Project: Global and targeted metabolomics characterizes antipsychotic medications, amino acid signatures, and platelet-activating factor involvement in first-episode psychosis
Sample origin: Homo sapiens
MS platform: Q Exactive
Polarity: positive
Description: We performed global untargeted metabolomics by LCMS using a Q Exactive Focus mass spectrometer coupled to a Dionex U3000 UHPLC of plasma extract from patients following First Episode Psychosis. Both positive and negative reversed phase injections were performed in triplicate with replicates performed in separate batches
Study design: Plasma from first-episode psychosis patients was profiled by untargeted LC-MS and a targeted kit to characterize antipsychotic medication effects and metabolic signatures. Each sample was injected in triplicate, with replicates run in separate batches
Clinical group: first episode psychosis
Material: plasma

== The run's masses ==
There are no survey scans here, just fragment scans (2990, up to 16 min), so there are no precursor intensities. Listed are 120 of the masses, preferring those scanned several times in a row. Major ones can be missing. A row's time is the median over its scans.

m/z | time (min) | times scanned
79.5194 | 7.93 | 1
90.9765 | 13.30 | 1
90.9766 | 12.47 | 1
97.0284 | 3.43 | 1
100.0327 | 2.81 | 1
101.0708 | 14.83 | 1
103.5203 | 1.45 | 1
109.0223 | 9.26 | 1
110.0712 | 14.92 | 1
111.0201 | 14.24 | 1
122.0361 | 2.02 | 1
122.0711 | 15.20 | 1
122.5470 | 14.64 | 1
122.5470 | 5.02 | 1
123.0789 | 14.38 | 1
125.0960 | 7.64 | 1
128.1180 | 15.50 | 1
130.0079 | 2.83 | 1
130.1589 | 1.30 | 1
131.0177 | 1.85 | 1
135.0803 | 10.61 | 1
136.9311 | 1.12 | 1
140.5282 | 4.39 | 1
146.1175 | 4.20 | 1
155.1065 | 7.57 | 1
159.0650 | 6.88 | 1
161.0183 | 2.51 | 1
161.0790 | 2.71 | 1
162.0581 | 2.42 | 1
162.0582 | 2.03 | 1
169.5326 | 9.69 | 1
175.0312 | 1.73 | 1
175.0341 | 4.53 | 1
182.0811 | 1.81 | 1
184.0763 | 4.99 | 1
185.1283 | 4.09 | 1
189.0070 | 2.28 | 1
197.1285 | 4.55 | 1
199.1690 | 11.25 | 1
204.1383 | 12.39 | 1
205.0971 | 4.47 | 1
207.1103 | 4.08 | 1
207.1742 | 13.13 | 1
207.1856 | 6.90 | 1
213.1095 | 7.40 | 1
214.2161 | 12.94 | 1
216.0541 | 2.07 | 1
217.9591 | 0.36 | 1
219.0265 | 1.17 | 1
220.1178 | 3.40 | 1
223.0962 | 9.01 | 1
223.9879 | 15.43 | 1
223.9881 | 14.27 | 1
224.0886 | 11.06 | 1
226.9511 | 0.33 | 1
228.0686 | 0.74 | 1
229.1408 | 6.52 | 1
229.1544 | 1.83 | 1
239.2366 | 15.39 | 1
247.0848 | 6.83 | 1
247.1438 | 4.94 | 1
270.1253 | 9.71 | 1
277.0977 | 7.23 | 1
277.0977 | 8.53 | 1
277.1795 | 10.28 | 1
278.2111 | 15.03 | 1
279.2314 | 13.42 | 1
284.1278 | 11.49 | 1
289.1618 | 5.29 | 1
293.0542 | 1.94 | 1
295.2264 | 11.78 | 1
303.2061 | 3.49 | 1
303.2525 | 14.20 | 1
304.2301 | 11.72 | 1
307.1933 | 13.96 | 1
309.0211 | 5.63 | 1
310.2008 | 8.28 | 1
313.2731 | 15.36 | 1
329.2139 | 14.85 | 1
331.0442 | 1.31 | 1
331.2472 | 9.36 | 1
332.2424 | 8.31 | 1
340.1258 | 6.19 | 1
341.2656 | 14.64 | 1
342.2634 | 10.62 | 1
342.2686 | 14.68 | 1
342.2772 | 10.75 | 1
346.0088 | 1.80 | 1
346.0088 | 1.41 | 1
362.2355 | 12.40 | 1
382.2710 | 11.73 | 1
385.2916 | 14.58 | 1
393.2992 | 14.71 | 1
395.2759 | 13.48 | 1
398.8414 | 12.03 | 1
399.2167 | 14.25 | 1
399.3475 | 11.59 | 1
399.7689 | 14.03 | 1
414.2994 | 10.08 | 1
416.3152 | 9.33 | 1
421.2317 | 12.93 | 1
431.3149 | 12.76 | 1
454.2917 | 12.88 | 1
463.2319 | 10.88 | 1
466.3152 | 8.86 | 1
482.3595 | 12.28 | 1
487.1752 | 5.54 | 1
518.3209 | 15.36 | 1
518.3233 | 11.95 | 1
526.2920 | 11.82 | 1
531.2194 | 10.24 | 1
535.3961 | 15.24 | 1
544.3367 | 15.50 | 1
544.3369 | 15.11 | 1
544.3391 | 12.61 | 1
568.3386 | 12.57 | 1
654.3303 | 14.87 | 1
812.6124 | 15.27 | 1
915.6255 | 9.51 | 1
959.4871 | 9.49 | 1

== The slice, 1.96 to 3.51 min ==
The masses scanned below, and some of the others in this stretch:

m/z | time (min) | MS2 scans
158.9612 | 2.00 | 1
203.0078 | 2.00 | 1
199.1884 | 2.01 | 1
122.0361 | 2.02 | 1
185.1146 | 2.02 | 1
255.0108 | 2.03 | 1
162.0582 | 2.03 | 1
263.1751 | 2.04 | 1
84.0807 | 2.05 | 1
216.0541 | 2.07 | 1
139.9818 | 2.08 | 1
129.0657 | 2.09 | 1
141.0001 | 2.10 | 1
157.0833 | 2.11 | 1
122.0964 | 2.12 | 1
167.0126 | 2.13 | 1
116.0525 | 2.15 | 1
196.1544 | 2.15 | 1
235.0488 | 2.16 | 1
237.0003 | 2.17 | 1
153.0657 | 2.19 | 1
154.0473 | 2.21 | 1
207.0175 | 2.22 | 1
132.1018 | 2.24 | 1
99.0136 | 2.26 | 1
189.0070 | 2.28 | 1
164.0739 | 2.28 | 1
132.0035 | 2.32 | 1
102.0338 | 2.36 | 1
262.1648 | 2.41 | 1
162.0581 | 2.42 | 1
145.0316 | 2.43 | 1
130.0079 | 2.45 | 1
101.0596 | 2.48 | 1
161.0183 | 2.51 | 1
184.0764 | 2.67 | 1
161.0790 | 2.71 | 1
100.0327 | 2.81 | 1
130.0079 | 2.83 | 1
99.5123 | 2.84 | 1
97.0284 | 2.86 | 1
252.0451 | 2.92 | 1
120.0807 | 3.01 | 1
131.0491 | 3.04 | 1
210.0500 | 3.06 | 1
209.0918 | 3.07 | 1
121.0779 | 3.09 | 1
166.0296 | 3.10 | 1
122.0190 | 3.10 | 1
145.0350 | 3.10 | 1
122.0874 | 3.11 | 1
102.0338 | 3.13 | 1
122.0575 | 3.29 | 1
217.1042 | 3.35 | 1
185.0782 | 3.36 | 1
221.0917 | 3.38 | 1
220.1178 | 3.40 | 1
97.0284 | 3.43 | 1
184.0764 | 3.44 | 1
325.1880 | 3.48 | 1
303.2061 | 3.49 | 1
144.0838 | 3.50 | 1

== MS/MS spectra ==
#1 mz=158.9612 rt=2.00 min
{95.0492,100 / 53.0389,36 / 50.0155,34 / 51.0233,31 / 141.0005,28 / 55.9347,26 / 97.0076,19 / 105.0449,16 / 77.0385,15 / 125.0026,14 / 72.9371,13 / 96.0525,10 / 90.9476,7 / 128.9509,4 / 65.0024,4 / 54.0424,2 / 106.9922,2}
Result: Probably not a sample metabolite as such: iron adduct ion, FeC3H5NO3+. This scan alone may not settle the call. (p = 0.95)

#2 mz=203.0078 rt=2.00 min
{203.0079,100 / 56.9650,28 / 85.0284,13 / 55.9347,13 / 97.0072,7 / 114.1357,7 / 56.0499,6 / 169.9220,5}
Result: Reads as inorganic or metal-containing ion. (p = 0.80)

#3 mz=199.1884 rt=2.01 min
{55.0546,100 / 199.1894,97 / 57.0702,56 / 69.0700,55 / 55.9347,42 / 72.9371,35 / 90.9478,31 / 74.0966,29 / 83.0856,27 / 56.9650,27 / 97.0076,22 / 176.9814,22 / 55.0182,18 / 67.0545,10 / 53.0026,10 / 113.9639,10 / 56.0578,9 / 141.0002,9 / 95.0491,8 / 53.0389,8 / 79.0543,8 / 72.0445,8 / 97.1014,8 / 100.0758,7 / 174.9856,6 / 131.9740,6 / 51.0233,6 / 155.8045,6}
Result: By mass alone: 74.0966 C4H12N+. No formula scored well. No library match.

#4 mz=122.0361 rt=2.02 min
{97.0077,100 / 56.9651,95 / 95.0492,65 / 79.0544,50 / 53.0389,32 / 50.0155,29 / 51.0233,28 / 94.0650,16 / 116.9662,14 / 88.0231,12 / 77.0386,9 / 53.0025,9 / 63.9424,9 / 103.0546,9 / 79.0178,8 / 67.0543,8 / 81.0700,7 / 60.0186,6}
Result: Best ion formula, uncertain: C5H9KN+. This ion alone may not settle the call. Some main peaks are unassigned, so the spectrum may be mixed.

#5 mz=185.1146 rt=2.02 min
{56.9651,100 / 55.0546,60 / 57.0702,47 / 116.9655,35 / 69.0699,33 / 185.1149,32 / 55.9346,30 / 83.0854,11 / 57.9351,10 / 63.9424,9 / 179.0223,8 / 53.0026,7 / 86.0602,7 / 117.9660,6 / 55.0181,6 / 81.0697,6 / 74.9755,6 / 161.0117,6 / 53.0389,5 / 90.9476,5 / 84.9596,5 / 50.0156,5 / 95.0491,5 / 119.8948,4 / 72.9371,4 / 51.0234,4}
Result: By mass alone: 57.0702 C4H9+. No formula scored well. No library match.

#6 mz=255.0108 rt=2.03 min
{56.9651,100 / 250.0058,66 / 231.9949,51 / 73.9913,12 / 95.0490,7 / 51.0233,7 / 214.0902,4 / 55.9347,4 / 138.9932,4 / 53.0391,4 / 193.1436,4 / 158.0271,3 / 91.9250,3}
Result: By mass alone: 51.0233 C4H3+. No formula scored well. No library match.

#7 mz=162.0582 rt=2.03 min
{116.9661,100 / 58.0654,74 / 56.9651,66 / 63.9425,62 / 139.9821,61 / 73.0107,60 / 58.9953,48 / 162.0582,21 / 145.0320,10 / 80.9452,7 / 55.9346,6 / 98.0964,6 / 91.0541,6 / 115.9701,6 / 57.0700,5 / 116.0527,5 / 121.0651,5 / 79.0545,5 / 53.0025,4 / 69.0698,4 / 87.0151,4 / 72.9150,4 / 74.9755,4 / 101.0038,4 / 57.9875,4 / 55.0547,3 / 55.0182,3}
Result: Likely formula C6H11NO2S ([M+H]+, ion C6H12NO2S+). Some main peaks are unassigned, so the spectrum may be mixed.

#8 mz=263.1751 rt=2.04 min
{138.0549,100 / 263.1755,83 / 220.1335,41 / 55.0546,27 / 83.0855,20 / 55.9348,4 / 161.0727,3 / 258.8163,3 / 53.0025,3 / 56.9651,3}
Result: Best ion formula, uncertain: C15H23N2O2+. (p = 0.61).
Chance of each structure for C15H22N2O2 [M+H]+: 4-(2-aminoethoxy)-N-cyclohexylbenzamide, NCCOc1ccc(C(=O)NC2CCCCC2)cc1 (0.10); something else (0.90)
Assigned peaks: m/z 55.0546 C4H7+; m/z 83.0855 C6H11+ (loss of C9H12N2O2); m/z 138.0549 C7H8NO2+ (loss of C8H15N); m/z 220.1335 C13H18NO2+ (loss of C2H5N); m/z 263.1755 C15H23N2O2+ (precursor)

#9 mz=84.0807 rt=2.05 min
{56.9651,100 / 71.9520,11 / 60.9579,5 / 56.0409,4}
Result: Reads as inorganic or metal-containing ion. (p = 0.80)

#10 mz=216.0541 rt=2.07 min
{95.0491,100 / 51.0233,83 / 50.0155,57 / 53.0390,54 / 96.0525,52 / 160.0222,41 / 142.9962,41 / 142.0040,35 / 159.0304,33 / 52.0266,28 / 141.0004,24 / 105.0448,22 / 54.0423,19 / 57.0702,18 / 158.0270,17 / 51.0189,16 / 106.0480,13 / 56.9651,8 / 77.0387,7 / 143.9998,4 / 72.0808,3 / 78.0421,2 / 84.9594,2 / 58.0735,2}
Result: By mass alone: 105.0448 C6H5N2+, 95.0491 C6H7O+, 77.0387 C6H5+, 57.0702 C4H9+, 53.0390 C4H5+, 51.0233 C4H3+. No formula scored well. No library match.

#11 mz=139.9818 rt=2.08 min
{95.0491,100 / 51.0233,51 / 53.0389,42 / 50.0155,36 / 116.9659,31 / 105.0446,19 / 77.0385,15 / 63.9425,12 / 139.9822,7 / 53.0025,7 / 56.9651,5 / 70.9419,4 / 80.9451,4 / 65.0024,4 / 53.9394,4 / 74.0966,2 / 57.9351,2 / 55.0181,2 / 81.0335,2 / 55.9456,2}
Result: No formula scored well. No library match.

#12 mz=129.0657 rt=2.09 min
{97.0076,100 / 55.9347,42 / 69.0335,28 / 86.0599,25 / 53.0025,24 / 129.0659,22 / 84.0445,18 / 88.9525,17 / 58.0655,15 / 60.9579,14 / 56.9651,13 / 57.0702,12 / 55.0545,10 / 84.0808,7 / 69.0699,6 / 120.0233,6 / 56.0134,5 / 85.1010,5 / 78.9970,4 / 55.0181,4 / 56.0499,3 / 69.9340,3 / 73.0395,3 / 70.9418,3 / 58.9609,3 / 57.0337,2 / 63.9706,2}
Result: The ion is C5H9N2O2+. Some main peaks are unassigned, so the spectrum may be mixed.

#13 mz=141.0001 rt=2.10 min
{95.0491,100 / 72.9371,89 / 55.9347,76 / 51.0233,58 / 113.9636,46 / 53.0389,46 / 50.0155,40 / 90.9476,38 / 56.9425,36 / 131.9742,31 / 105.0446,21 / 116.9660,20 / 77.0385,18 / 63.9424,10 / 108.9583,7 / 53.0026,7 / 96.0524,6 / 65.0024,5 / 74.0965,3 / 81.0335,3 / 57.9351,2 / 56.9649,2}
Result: The ion is C6H5O2S+. Possibly formed in the source. Some main peaks are unassigned, so the spectrum may be mixed.

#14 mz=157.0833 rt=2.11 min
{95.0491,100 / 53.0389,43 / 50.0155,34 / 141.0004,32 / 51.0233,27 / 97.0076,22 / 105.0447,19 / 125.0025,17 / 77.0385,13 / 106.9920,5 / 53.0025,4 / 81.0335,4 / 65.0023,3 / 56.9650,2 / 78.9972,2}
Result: Best ion formula, uncertain: C6H14NaO3+. The call may need more than this one scan.

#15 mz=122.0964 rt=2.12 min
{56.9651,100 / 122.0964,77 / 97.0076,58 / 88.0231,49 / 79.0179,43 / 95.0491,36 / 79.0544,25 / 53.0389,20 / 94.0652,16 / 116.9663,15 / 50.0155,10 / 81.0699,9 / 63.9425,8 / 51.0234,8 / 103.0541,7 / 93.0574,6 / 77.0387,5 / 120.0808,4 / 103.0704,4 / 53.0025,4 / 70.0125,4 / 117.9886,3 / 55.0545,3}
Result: The ion is C8H12N+. This scan alone may not settle the call. Some main peaks are unassigned, so the spectrum may be mixed.

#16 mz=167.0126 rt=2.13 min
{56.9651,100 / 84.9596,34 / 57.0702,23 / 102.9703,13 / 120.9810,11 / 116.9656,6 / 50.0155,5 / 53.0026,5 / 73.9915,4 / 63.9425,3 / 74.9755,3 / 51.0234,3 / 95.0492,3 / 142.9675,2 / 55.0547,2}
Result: Reads as inorganic or metal-containing ion. (p = 0.80)

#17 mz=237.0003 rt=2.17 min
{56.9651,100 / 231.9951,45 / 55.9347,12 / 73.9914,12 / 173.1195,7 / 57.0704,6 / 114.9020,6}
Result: Reads as inorganic or metal-containing ion. (p = 0.80)

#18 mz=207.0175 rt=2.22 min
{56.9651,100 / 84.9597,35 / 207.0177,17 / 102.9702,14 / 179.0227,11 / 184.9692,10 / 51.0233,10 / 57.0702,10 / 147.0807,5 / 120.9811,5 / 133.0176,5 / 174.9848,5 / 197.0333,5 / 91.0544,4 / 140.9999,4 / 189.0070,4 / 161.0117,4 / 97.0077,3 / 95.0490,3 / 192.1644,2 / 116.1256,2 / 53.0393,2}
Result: Probably not a sample metabolite as such: calcium adduct ion, CaC5H11O6+. (p = 0.69)

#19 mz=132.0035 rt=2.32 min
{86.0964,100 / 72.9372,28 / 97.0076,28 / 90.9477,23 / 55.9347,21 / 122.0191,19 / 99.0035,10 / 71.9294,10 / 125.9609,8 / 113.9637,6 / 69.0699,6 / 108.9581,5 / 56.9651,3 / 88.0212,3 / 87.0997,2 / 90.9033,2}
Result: No formula scored well. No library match.

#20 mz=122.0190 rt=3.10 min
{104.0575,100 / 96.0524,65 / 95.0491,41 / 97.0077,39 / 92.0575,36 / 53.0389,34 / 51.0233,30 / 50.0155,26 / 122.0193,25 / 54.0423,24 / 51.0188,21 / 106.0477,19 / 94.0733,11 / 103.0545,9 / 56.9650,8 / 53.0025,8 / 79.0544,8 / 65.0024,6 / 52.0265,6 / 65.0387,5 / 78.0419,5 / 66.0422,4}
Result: By mass alone: 51.0233 C4H3+. No formula scored well. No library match.

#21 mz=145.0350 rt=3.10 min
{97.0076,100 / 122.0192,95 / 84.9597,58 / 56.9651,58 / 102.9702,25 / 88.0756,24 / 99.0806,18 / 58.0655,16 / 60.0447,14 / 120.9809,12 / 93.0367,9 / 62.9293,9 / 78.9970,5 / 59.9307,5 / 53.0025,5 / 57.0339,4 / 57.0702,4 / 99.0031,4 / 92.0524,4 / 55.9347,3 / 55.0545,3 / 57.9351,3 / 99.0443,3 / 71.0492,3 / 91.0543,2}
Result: No formula scored well. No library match.

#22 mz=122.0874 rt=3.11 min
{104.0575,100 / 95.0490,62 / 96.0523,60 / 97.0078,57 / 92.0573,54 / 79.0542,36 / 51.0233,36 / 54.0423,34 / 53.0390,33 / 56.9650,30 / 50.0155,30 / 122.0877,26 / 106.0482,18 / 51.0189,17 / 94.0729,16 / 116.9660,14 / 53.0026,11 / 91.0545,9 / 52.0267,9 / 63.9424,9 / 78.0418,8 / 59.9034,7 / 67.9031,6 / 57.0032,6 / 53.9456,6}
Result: No formula scored well. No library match.

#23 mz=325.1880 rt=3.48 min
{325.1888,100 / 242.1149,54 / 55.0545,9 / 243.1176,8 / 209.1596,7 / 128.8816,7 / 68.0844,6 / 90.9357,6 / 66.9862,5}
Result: Best ion formula, uncertain: C18H26N2NaO2+. This scan alone may not settle the call. (p = 0.82).
Assigned peaks: m/z 55.0545 C4H7+; m/z 242.1149 C13H17NNaO2+ (loss of C5H9N); m/z 325.1888 C18H26N2NaO2+ (precursor)

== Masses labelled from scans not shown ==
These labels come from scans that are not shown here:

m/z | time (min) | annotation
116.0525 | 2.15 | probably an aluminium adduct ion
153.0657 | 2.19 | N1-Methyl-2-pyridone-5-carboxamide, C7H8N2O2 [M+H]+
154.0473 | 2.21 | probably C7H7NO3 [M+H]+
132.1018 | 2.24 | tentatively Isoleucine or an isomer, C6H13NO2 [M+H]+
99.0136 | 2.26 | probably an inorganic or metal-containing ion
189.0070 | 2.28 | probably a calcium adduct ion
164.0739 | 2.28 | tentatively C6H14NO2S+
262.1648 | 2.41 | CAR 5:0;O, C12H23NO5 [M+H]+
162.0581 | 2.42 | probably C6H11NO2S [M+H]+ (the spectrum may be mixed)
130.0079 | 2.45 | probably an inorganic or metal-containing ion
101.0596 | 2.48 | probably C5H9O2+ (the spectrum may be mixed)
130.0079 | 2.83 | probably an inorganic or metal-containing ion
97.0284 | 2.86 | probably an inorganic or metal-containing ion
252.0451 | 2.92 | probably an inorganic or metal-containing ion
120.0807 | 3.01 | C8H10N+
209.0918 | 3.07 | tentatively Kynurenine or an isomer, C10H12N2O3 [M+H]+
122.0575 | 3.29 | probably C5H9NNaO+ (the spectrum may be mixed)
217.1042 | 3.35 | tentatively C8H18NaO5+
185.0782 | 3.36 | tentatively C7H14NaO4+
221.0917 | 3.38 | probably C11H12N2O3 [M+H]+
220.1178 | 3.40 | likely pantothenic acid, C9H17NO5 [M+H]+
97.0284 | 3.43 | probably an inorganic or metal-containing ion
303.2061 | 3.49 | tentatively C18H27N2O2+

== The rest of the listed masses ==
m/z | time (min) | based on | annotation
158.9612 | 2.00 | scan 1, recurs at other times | probably an iron adduct ion (perhaps background, or a peak's tail)
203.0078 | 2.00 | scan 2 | probably an inorganic or metal-containing ion
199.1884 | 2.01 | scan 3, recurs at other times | unknown (perhaps background, or a peak's tail)
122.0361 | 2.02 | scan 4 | tentatively C5H9KN+ (the spectrum may be mixed)
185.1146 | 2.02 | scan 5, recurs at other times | unknown (perhaps background, or a peak's tail)
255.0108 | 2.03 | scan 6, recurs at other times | unknown (perhaps background, or a peak's tail)
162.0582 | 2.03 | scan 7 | probably C6H11NO2S [M+H]+ (the spectrum may be mixed)
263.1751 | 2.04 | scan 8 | tentatively C15H23N2O2+
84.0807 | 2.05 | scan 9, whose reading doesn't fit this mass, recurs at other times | unknown (perhaps background, or a peak's tail)
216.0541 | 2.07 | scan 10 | unknown
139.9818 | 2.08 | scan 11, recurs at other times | unknown (perhaps background, or a peak's tail)
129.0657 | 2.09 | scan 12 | probably C5H9N2O2+ (the spectrum may be mixed)
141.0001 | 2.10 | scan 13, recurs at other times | probably C6H5O2S+ (the spectrum may be mixed) (perhaps background, or a peak's tail)
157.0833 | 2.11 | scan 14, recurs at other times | tentatively C6H14NaO3+ (perhaps background, or a peak's tail)
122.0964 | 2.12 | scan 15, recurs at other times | probably C8H12N+ (the spectrum may be mixed) (perhaps background, or a peak's tail)
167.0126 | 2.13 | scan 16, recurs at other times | probably an inorganic or metal-containing ion (perhaps background, or a peak's tail)
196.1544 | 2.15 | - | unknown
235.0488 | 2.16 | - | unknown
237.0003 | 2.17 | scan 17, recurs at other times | probably an inorganic or metal-containing ion (perhaps background, or a peak's tail)
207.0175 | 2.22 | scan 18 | probably a calcium adduct ion
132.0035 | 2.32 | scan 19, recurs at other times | unknown (perhaps background, or a peak's tail)
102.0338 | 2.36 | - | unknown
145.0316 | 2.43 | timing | probably [M+H-NH3]+ of the molecule that gives 162.0581 (C6H11NO2S)
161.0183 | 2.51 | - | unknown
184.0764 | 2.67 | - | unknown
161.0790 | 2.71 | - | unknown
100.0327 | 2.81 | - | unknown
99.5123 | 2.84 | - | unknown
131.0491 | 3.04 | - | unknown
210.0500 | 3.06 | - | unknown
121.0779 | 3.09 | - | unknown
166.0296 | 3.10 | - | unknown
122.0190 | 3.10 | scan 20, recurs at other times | unknown (perhaps background, or a peak's tail)
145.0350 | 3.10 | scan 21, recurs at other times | unknown (perhaps background, or a peak's tail)
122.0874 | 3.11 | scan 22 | unknown
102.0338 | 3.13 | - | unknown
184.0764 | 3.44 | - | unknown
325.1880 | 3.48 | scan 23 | tentatively C18H26N2NaO2+
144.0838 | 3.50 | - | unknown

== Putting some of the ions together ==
- At 2.42 min, 2 masses probably come from one molecule, C6H11NO2S: 162.0581 [M+H]+ and 145.0316 [M+H-NH3]+.